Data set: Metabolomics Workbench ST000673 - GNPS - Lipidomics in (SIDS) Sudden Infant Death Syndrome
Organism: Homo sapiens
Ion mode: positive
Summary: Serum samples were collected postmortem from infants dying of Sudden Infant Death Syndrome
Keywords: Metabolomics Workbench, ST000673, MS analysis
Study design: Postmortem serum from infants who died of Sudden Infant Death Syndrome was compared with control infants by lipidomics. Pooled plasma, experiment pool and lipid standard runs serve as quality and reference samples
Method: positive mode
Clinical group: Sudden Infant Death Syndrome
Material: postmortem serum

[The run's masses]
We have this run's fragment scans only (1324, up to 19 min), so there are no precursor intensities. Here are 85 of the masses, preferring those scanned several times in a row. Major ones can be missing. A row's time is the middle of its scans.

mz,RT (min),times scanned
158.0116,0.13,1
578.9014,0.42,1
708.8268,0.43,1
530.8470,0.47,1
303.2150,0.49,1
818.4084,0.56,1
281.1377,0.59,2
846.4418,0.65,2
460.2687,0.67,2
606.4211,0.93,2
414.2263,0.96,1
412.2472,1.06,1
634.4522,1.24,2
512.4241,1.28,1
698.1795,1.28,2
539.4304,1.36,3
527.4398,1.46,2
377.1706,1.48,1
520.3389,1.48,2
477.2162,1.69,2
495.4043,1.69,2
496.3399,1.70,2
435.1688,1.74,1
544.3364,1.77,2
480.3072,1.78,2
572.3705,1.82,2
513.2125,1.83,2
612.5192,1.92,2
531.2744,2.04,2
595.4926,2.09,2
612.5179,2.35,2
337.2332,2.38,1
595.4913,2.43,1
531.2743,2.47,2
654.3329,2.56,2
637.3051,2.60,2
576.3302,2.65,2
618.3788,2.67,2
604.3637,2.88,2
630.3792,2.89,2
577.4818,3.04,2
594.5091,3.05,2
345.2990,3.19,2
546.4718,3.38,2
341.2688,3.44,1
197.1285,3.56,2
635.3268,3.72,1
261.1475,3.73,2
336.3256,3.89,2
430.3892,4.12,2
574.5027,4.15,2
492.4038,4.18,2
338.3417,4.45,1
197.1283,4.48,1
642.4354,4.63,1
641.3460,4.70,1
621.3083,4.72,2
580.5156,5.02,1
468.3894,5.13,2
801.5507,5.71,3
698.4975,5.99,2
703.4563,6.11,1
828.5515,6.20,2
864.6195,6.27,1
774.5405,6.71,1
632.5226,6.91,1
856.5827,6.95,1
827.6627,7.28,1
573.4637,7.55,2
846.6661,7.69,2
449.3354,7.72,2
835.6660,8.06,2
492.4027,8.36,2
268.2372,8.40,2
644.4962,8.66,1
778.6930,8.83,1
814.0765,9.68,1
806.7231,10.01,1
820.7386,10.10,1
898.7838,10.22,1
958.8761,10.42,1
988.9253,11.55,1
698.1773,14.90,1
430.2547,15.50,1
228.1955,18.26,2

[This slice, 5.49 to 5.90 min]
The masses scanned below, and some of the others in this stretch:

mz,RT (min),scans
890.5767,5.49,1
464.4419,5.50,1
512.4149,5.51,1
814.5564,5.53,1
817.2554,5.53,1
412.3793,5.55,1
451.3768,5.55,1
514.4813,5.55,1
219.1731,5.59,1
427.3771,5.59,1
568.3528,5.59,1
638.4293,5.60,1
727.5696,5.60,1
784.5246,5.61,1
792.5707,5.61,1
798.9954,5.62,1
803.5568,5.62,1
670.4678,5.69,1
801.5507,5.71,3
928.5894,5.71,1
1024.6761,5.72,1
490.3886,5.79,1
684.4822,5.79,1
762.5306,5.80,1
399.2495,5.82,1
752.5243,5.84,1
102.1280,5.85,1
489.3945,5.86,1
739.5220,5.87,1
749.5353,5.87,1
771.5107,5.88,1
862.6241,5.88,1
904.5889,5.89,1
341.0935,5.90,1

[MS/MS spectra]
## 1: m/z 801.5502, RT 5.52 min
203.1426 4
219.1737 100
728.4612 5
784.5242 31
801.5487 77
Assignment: [M+NH4]+ of C48H69N3O6; best candidate, uncertain: Irganox 3114, CC(C)(C)c1cc(Cn2c(=O)n(Cc3cc(C(C)(C)C)c(O)c(C(C)(C)C)c3)c(=O)n(Cc3cc(C(C)(C)C)c(O)c(C(C)(C)C)c3)c2=O)cc(C(C)(C)C)c1O.
Assigned peaks: m/z 801.5487 C48H73N4O6+ (precursor); m/z 784.5242 C48H70N3O6+ (loss of NH3); m/z 728.4612 C44H62N3O6+ (loss of C4H11N); m/z 219.1737 C15H23O+; m/z 203.1426 C14H19O+
Ranked candidates for C48H69N3O6 [M+NH4]+: Irganox 3114, CC(C)(C)c1cc(Cn2c(=O)n(Cc3cc(C(C)(C)C)c(O)c(C(C)(C)C)c3)c(=O)n(Cc3cc(C(C)(C)C)c(O)c(C(C)(C)C)c3)c2=O)cc(C(C)(C)C)c1O, p=0.66; none of these, p=0.34

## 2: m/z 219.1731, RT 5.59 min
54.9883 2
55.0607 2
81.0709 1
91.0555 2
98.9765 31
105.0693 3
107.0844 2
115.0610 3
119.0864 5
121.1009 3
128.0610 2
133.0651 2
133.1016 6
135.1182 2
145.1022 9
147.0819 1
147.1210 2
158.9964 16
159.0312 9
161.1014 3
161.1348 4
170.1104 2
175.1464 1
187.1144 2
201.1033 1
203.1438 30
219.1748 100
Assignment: Fragments with one fitting formula: 145.1022 C11H13+, 133.1016 C10H13+, 121.1009 C9H13+, 105.0693 C8H9+. No formula scored well. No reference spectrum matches.

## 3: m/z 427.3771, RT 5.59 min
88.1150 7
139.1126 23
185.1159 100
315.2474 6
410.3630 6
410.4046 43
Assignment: Composition C26H51O4+; not identified further. This scan alone may not settle the call.

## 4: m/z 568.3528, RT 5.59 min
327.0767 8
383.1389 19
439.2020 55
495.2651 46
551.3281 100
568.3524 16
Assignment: Likely formula C34H47O4P ([M+NH4]+, ion C34H51NO4P+).
Assigned peaks: m/z 568.3524 C34H51NO4P+ (precursor); m/z 551.3281 C34H48O4P+ (loss of NH3); m/z 495.2651 C30H40O4P+ (loss of C4H11N); m/z 439.2020 C26H32O4P+; m/z 383.1389 C22H24O4P+; m/z 327.0767 C18H16O4P+
Ranked candidates for C34H47O4P [M+NH4]+: bis(2,4-ditert-butylphenyl) phenyl phosphate, CC(C)(C)c1ccc(OP(=O)(Oc2ccccc2)Oc2ccc(C(C)(C)C)cc2C(C)(C)C)c(C(C)(C)C)c1, p=0.22; CC(C)(C)c1ccc(OP(=O)(Oc2ccc(C(C)(C)C)cc2)Oc2ccc(C(C)(C)C)cc2C(C)(C)C)cc1 (in silico), p=0.12; none of these, p=0.66

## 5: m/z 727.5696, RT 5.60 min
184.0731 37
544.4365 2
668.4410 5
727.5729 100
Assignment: Fragments are those of a sphingomyelin. Mass fits SM 36:3;O2, C41H79N2O6P, as [M+H]+.
Assigned peaks: m/z 727.5729 C41H80N2O6P+ (precursor); m/z 184.0731 C5H15NO4P+

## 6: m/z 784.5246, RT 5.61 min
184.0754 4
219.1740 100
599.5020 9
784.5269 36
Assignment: Likely formula C48H69N3O6 ([M+H]+, ion C48H70N3O6+). Class: Benzene and substituted derivatives.
Assigned peaks: m/z 784.5269 C48H70N3O6+ (precursor); m/z 219.1740 C15H23O+; m/z 184.0754 C12H10NO+

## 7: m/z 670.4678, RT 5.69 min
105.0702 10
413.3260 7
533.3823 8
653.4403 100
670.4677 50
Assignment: Tentatively CCCCCCCCCCCCCCCCCC(=O)OCC(O)C1OC(c2ccc(C)cc2)OC2COC(c3ccc(C)cc3)OC21 or a related isomer (C40H60O7, [M+NH4]+).
Assigned peaks: m/z 670.4677 C40H64NO7+ (precursor); m/z 653.4403 C40H61O7+ (loss of NH3); m/z 533.3823 C32H53O6+; m/z 413.3260 C24H45O5+; m/z 105.0702 C8H9+

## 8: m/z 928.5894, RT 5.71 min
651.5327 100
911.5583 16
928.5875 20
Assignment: A weak lead: PI 40:6, C49H83O13P, [M+NH4]+.

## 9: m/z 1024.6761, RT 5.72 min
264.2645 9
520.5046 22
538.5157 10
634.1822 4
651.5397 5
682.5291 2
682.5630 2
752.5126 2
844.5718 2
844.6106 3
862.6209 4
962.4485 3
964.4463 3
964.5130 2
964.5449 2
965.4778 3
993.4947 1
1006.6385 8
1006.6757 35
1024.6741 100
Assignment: Composition C52H98NO18+; not identified further.

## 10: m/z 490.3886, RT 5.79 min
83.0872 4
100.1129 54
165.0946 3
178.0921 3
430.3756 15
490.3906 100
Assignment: Likely formula C30H51NO4 ([M+H]+, ion C30H52NO4+).
Assigned peaks: m/z 490.3906 C30H52NO4+ (precursor); m/z 100.1129 C6H14N+

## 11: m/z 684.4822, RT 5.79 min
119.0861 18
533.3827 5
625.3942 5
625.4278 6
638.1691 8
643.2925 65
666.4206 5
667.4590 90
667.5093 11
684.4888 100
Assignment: Neutral losses: NH3 to 667.4590. Fragments with one fitting formula: 119.0861 C9H11+. No formula scored well. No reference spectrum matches.

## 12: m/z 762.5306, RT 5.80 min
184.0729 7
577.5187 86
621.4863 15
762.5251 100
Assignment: Lipid: PS 34:1 (C40H76NO10P, [M+H]+).
Assigned peaks: m/z 762.5251 C40H77NO10P+ (precursor); m/z 621.4863 C34H70O7P+; m/z 577.5187 C37H69O4+

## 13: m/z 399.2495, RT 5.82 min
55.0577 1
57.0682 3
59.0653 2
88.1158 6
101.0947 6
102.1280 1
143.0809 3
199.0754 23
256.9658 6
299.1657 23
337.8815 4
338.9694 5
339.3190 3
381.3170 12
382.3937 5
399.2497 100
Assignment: Composition C18H40O7P+; not identified further. This scan alone may not settle the call.

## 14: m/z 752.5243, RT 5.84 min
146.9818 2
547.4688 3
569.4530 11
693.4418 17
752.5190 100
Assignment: Composition C40H76NNaO8P+; not identified further.

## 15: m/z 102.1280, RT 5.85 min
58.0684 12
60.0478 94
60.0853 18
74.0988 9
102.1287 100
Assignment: Ion formula probably C6H16N+. Much of the strong signal is not assigned to this ion.

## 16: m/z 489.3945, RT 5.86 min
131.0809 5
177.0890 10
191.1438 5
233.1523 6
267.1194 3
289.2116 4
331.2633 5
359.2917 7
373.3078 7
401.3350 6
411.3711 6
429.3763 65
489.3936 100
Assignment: Neutral losses: C2H4O2 to 429.3763. Fragments with one fitting formula: 131.0809 C5H11N2O2+. No formula scored well. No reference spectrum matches.

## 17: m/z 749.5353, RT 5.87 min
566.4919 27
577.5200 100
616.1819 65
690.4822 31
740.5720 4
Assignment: Likely formula C40H77O10P ([M+H]+, ion C40H78O10P+).
Assigned peaks: m/z 577.5200 C37H69O4+

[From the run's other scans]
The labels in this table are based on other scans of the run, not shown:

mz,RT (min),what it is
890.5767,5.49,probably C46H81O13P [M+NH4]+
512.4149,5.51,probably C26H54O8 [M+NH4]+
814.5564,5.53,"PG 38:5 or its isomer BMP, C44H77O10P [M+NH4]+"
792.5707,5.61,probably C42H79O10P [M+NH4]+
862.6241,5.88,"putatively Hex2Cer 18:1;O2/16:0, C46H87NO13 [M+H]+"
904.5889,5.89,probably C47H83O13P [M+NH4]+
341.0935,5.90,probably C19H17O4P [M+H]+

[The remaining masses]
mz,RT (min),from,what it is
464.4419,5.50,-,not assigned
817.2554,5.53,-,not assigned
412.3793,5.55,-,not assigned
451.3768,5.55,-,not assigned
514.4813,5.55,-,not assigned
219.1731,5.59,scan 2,not assigned
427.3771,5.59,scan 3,probably C26H51O4+
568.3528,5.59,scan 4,probably C34H47O4P [M+NH4]+
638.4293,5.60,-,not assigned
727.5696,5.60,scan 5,"SM 36:3;O2, C41H79N2O6P [M+H]+"
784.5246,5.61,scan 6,probably C48H69N3O6 [M+H]+
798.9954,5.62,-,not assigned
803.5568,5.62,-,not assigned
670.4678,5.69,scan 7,"tentatively CCCCCCCCCCCCCCCCCC(=O)OCC(O)C1OC(c2ccc(C)cc2)OC2COC(c3ccc(C)cc3)OC21 or an isomer, C40H60O7 [M+NH4]+, usually a lab contaminant"
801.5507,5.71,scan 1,"tentatively Irganox 3114, C48H69N3O6 [M+NH4]+, usually a lab contaminant"
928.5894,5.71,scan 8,"tentatively PI 40:6, C49H83O13P [M+NH4]+"
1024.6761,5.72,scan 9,probably C52H98NO18+
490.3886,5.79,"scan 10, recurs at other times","probably C30H51NO4 [M+H]+ (perhaps background, or a peak's tail)"
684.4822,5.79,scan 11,not assigned
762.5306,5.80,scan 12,"PS 34:1, C40H76NO10P [M+H]+"
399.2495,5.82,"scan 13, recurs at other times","probably C18H40O7P+ (perhaps background, or a peak's tail)"
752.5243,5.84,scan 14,probably C40H76NNaO8P+
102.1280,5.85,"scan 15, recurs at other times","tentatively C6H16N+ (the spectrum may be mixed) (perhaps background, or a peak's tail)"
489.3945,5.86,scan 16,not assigned
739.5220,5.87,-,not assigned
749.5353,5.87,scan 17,probably C40H77O10P [M+H]+
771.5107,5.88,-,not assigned